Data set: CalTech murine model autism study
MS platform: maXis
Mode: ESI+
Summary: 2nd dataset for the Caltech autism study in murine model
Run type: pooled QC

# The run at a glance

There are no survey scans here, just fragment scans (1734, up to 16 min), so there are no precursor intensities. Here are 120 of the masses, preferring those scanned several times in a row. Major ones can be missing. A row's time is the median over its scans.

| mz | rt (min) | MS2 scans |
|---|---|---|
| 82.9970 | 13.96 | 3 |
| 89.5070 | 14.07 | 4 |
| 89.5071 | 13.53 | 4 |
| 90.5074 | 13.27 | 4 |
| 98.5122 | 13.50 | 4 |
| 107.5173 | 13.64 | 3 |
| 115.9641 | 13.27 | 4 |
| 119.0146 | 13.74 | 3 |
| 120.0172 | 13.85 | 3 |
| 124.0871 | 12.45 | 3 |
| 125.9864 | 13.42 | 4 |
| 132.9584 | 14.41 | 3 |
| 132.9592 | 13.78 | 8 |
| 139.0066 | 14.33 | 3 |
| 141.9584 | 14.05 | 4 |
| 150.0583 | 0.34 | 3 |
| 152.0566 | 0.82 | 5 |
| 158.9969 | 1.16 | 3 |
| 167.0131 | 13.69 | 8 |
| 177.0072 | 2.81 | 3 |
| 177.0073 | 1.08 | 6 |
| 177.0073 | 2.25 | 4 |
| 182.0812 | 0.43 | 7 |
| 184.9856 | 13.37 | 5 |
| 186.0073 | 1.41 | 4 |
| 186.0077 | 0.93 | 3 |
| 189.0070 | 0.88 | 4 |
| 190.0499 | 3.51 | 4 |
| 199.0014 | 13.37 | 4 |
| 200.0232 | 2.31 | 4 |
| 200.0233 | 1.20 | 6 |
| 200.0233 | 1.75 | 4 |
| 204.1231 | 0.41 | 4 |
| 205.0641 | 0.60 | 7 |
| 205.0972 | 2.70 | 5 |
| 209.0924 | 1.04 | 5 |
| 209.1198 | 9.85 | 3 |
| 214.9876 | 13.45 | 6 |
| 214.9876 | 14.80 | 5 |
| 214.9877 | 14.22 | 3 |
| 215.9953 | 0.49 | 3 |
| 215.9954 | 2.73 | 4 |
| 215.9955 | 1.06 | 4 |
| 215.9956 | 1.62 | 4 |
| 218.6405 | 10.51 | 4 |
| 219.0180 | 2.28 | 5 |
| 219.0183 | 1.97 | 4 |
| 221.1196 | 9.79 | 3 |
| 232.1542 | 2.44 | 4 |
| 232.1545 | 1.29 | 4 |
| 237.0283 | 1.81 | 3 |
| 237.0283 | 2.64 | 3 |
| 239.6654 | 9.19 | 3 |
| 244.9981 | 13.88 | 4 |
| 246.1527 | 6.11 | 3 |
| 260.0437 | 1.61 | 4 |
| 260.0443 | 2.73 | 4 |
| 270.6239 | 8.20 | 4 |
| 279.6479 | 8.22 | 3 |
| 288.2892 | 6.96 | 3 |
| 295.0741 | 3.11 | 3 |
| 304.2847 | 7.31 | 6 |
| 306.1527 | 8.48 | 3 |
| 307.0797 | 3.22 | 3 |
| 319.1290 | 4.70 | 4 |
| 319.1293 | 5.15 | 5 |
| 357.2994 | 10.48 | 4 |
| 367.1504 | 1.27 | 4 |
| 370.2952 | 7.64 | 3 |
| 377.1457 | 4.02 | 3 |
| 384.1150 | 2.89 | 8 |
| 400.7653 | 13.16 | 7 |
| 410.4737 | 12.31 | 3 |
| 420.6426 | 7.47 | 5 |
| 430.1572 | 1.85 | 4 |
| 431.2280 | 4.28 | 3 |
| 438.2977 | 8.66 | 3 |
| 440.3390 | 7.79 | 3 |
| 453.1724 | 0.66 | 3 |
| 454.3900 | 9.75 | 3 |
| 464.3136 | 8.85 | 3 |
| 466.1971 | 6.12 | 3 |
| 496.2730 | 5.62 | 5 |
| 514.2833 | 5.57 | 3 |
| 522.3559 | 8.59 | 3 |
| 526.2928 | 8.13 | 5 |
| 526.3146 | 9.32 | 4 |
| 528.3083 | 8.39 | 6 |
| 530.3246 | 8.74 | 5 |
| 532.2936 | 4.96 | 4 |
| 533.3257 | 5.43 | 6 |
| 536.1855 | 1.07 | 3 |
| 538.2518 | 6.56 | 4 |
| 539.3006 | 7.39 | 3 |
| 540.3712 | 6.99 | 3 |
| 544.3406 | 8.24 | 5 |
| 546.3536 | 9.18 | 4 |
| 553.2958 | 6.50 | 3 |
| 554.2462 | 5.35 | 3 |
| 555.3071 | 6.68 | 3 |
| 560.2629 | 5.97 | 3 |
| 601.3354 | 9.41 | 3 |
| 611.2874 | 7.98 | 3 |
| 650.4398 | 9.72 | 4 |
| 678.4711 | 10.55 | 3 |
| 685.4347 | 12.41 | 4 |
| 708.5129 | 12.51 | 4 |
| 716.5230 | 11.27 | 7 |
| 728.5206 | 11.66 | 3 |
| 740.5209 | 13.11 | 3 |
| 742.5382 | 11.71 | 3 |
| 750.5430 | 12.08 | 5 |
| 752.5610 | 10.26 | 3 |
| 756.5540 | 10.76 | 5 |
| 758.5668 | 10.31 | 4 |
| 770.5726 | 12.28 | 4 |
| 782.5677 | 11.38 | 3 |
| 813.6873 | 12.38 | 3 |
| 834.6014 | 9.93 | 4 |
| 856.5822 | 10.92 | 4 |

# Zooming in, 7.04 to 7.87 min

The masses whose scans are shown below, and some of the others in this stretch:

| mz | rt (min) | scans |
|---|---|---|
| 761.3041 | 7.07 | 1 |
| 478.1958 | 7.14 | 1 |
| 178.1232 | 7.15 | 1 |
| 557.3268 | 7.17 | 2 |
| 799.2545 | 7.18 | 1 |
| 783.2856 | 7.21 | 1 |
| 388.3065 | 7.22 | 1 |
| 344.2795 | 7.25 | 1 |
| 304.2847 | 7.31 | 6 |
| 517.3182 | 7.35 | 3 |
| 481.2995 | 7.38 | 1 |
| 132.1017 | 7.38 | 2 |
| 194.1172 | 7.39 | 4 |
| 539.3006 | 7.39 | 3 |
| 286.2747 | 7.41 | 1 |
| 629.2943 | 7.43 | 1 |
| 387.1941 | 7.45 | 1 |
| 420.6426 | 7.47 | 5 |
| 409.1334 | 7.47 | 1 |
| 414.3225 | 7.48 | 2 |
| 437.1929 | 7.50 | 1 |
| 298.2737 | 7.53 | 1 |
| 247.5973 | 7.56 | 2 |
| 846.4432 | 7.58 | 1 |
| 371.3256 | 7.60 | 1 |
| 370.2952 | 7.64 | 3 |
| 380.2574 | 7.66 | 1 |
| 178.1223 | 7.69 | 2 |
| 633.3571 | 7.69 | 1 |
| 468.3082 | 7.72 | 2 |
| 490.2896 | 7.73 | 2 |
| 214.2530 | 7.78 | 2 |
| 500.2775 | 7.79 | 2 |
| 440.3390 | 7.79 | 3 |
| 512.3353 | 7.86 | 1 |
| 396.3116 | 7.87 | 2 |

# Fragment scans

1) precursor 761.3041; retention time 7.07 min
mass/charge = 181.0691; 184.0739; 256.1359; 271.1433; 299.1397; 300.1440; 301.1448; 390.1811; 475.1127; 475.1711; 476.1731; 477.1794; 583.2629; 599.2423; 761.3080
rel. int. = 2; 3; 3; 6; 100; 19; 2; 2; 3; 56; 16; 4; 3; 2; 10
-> [M+H]+ of C39H44N4O12; a weak lead is Bilirubin glucuronide, C=CC1=C(C)C(=Cc2[nH]c(Cc3[nH]c(C=C4NC(=O)C(C)=C4C=C)c(C)c3CCC(=O)O)c(CCC(=O)OC3OC(C(=O)O)C(O)C(O)C3O)c2C)NC1=O or something close to it. Likely class: Tetrapyrroles and derivatives.
Fragment ions:
  761.3080 precursor
  475.1711 C23H27N2O9+
  299.1397 C17H19N2O3+
  271.1433 C16H19N2O2+
Ranked candidates for C39H44N4O12 [M+H]+:
  Bilirubin glucuronide, C=CC1=C(C)C(=Cc2[nH]c(Cc3[nH]c(C=C4NC(=O)C(C)=C4C=C)c(C)c3CCC(=O)O)c(CCC(=O)OC3OC(C(=O)O)C(O)C(O)C3O)c2C)NC1=O 0.12
  mono(glucosyluronic acid)bilirubin, C=CC1=C(C)C(=Cc2[nH]c(Cc3[nH]c(C=C4NC(=O)C(C)=C4C=C)c(C)c3CCC(=O)OC3OC(C(=O)O)C(O)C(O)C3O)c(CCC(=O)O)c2C)NC1=O 0.12
  C=CC1=C(C)C(=Cc2[nH]c(Cc3[nH]c(C=C4NC(=O)C(C)=C4C=C)c(C)c3CCC(=O)O)c(CCC(=O)OC3C(O)C(O)OC(C(=O)O)C3O)c2C)NC1=O 0.03
  C=CC1=C(C)C(=Cc2[nH]c(Cc3[nH]c(C=C4NC(=O)C(C)=C4C=C)c(C)c3CCC(=O)O)c(CCC(=O)OC3C(O)OC(C(=O)O)C(O)C3O)c2C)NC1=O 0.03
  other 0.70

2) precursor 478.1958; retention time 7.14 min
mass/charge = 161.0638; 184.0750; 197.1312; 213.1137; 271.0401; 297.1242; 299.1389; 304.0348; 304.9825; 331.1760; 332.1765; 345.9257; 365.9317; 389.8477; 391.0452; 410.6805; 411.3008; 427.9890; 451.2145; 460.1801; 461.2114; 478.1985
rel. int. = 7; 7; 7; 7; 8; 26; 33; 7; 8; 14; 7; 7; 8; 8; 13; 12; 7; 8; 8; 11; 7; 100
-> Ion formula probably C26H28N3O6+. A better scan would help confirm this.

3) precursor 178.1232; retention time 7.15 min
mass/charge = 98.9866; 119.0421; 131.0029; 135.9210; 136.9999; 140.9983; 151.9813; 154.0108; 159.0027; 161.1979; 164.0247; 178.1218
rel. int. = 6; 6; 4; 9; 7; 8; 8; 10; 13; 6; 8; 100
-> Ion formula probably C11H16NO+. A better scan would help confirm this.

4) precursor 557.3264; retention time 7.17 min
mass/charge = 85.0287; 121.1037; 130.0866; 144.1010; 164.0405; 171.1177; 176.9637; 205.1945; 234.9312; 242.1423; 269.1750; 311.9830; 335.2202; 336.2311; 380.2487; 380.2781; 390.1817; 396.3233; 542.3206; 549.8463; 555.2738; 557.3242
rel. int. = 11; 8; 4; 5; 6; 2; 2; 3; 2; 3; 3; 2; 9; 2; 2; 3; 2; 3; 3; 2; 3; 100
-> No confident formula. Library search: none.

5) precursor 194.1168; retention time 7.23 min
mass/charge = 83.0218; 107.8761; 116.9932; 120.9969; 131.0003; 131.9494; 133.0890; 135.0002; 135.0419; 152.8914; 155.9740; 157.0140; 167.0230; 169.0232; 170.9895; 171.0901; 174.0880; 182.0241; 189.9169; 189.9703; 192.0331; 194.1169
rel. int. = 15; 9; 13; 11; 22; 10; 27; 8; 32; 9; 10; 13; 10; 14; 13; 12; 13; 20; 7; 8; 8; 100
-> Ion formula probably C11H16NO2+. A better scan would help confirm this. Some main peaks are unassigned, so the spectrum may be mixed.

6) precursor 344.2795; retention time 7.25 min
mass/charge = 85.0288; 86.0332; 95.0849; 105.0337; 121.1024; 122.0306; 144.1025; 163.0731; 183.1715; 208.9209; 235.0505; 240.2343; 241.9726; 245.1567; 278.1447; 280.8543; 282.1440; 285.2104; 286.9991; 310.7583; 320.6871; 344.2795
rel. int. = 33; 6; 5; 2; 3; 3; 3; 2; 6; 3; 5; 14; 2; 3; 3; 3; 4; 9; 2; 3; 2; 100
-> Ion formula C19H38NO4+; adduct and structure open.

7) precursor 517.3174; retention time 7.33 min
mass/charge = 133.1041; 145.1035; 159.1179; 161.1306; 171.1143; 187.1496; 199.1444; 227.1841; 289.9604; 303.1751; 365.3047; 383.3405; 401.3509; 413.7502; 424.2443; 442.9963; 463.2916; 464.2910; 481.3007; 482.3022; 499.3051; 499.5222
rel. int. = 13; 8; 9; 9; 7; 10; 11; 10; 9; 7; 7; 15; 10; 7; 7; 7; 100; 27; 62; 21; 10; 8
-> Ion formula probably C27H49O7S+. A better scan would help confirm this.

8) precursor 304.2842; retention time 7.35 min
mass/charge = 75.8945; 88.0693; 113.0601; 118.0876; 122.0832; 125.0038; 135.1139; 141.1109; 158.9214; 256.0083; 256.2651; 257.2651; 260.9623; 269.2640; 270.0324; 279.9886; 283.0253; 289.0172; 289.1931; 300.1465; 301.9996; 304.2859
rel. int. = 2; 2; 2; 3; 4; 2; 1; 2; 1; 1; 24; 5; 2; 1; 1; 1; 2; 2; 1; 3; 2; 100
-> Ion formula probably C17H38NO3+. A better scan would help confirm this.

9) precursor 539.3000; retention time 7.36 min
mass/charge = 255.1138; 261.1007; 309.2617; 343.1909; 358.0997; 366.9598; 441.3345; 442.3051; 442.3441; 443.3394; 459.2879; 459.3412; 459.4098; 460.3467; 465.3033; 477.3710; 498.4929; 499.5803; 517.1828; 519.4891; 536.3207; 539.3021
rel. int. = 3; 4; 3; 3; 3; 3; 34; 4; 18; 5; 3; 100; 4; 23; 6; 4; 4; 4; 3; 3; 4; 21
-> Ion formula C27H48NaO7S+; adduct and structure open. A better scan would help confirm this.

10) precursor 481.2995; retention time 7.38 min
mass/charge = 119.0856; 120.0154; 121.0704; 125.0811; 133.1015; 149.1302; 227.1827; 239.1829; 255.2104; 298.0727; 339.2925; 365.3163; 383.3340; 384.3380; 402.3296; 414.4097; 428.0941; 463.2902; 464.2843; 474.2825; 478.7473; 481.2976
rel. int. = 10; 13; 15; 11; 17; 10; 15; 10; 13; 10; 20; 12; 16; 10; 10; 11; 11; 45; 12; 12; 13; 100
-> Losses from the precursor: H2O to 463.2902. No confident formula. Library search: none.

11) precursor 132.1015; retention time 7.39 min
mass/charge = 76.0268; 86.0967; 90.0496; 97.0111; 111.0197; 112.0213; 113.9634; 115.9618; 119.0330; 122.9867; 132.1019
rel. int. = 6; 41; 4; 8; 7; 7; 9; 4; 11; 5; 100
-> Ion formula C6H14NO2+; adduct and structure open. A better scan would help confirm this.

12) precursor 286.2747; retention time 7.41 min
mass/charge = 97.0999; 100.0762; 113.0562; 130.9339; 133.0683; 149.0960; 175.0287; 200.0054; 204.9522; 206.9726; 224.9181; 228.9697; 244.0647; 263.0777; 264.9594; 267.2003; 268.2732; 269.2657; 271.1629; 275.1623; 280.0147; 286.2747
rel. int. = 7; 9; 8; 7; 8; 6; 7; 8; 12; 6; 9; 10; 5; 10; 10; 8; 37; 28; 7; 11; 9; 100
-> Ion formula C17H36NO2+; adduct and structure open. A better scan would help confirm this.

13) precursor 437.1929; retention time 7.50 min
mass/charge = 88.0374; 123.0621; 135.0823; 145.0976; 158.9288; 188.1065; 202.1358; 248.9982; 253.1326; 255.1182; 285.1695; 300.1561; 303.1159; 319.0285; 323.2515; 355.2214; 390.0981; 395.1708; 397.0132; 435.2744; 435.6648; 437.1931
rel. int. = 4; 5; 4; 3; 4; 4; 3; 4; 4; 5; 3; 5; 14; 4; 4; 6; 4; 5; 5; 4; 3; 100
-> Ion formula probably C24H30NaO6+. A better scan would help confirm this.

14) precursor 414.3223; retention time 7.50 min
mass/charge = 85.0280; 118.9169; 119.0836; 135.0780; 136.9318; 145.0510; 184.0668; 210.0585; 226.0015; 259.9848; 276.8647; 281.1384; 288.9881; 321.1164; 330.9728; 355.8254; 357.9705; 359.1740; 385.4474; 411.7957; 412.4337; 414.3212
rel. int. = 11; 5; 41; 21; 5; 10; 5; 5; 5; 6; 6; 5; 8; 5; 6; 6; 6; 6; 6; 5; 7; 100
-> Ion formula probably C23H44NO5+. A better scan would help confirm this.

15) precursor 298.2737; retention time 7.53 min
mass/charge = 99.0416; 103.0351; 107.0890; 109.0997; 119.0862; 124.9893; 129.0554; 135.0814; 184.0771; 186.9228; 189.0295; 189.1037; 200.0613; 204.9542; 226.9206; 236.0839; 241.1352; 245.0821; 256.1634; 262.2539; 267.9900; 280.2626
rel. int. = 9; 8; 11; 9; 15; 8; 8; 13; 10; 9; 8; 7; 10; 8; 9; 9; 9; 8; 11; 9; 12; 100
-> Ion C18H36NO2+, likely [M+H]+ of C18H35NO2; structure open.
Fragment ions:
  280.2626 C18H34NO+ (loss of H2O)
  262.2539 C18H32N+ (loss of 2 H2O)
  135.0814 C9H11O+
  119.0862 C9H11+
Ranked candidates for C18H35NO2 [M+H]+:
  Cassine, CC(=O)CCCCCCCCCCC1CCC(O)C(C)N1 0.22
  Lepadin D, CCCC(O)CCCCC1CCCC2NC(C)C(O)CC12 0.05
  other 0.73

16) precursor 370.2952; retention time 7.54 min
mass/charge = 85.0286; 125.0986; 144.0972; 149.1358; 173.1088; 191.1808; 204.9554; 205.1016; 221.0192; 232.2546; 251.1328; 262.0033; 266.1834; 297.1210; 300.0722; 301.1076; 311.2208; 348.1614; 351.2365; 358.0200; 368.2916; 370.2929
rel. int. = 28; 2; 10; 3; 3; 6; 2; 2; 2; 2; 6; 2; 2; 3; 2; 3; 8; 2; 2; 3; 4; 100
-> Losses from the precursor: C3H9N to 311.2208. No confident formula. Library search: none.

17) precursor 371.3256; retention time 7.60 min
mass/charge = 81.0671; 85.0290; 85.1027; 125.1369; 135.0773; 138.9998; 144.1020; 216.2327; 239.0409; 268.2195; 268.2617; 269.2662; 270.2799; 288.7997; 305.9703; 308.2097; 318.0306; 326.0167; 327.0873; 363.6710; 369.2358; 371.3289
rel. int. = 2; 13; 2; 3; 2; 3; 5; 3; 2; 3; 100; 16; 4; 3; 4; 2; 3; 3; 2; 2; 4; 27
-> Ion formula probably C21H43N2O3+. A better scan would help confirm this.

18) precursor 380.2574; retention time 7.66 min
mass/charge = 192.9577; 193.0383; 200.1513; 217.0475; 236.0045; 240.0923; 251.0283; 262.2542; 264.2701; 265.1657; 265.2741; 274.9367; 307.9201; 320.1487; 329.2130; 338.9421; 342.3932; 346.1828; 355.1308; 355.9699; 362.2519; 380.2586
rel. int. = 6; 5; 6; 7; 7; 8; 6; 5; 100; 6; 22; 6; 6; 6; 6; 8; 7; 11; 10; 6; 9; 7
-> Ion formula probably C18H39NO5P+. Some main peaks are unassigned, so the spectrum may be mixed.

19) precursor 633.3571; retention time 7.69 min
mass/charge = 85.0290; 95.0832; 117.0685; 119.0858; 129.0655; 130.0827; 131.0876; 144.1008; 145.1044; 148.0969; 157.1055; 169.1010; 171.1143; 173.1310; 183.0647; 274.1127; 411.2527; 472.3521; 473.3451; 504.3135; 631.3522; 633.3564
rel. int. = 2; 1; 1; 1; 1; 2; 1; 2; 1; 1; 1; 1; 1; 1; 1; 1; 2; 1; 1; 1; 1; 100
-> Ion formula probably C34H53N2O7S+.
Fragment ions:
  504.3135 C29H46NO4S+
  274.1127 C15H18N2OS+•
  183.0647 C9H11O4+
  169.1010 C13H13+
  157.1055 C9H17S+
  148.0969 C6H14NO3+
  129.0655 C5H9N2O2+
  119.0858 C9H11+
  85.0290 C4H5O2+

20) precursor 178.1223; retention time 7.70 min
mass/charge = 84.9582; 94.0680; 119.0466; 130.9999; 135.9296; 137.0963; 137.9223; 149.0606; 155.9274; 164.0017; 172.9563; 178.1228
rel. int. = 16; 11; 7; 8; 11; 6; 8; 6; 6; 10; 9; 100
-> Ion formula probably C11H16NO+.

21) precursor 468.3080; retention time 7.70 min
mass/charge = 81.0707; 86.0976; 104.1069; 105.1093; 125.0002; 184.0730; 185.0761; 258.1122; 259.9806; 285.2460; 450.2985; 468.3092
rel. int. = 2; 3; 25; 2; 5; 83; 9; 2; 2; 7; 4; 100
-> LPC 14:0, C22H46NO7P, [M+H]+; lysophosphatidylcholine by its class-specific fragments. The spectrum gives chain length, not branching or attachment site.
Fragment ions:
  468.3092 precursor
  450.2985 C22H45NO6P+ (loss of H2O)
  184.0730 C5H15NO4P+
  125.0002 C2H6O4P+
  104.1069 C5H14NO+

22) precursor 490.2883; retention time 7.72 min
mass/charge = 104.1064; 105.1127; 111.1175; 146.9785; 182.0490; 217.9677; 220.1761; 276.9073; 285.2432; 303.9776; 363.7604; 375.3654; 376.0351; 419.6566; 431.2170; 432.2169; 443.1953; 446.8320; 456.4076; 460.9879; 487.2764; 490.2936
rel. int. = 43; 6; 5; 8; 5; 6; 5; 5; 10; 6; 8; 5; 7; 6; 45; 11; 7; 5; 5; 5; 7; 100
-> Elutes with scan 21, and the two masses fit one molecule, C22H46NO7P, as [M+H]+ there and [M+Na]+ here. From this scan alone: No confident formula. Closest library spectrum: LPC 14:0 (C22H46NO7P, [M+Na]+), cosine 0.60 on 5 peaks; too weak to name it.

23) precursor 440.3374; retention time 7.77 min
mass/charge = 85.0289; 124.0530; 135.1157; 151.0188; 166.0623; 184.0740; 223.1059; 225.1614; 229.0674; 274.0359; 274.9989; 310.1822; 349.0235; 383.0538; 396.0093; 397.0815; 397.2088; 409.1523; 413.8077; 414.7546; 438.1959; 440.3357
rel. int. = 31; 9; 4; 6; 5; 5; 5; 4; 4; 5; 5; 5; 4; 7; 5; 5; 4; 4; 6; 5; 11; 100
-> Ion formula probably C25H46NO5+.

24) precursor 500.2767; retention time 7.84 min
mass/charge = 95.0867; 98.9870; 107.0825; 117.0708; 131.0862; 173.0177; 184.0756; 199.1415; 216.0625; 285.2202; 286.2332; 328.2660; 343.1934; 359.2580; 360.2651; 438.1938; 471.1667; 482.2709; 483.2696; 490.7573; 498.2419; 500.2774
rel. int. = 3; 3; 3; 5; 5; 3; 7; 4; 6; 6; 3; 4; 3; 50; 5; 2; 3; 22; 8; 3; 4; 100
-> Ion formula probably C25H43NO7P+. Likely class: Glycerophospholipids.
Fragment ions:
  500.2774 precursor
  360.2651 C19H39NO3P+
  359.2580 C23H35O3+
  285.2202 C20H29O+
  216.0625 C5H15NO6P+
  184.0756 C12H10NO+
  131.0862 C10H11+
  117.0708 C9H9+

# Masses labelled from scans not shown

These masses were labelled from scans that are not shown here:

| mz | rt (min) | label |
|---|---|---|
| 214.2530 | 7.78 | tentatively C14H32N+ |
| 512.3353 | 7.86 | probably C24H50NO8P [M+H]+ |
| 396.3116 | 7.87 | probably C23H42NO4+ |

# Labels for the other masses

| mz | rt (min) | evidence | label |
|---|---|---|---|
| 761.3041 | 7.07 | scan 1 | tentatively Bilirubin glucuronide or an isomer, C39H44N4O12 [M+H]+ |
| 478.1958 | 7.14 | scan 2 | tentatively C26H28N3O6+ |
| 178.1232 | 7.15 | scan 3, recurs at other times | tentatively C11H16NO+ (perhaps background, or a peak's tail) |
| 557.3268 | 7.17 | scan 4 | unassigned |
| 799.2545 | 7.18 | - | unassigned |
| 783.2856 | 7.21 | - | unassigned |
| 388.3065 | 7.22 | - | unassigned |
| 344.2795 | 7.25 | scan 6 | probably C19H38NO4+ |
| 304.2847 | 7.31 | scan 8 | tentatively C17H38NO3+ |
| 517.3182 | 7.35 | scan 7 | tentatively C27H49O7S+ |
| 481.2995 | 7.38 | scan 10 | unassigned |
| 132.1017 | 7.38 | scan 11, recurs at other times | probably C6H14NO2+ (perhaps background, or a peak's tail) |
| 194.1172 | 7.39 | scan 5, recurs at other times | tentatively C11H16NO2+ (the spectrum may be mixed) (perhaps background, or a peak's tail) |
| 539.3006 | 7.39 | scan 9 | probably C27H48NaO7S+ |
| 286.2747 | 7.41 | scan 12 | probably C17H36NO2+ |
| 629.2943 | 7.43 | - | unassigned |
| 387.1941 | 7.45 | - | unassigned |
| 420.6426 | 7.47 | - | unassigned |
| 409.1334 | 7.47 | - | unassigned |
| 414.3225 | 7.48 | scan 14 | tentatively C23H44NO5+ |
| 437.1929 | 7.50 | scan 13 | tentatively C24H30NaO6+ |
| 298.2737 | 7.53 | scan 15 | probably C18H35NO2 [M+H]+ |
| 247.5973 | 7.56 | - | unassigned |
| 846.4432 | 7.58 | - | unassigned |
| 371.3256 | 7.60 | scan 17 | tentatively C21H43N2O3+ |
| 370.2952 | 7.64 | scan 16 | unassigned |
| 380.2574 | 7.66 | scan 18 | tentatively C18H39NO5P+ (the spectrum may be mixed) |
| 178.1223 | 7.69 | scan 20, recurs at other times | tentatively C11H16NO+ (perhaps background, or a peak's tail) |
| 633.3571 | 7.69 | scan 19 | tentatively C34H53N2O7S+ |
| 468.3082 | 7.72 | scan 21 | LPC 14:0, C22H46NO7P [M+H]+ |
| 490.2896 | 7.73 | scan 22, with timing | probably [M+Na]+ of the molecule that gives 468.3082 (LPC 14:0) |
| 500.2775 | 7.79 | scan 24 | tentatively C25H43NO7P+ |
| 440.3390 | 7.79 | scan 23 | tentatively C25H46NO5+ |

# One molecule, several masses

- At 7.72 min, 2 masses probably come from one molecule, LPC 14:0 (C22H46NO7P): 468.3082 [M+H]+ and 490.2896 [M+Na]+.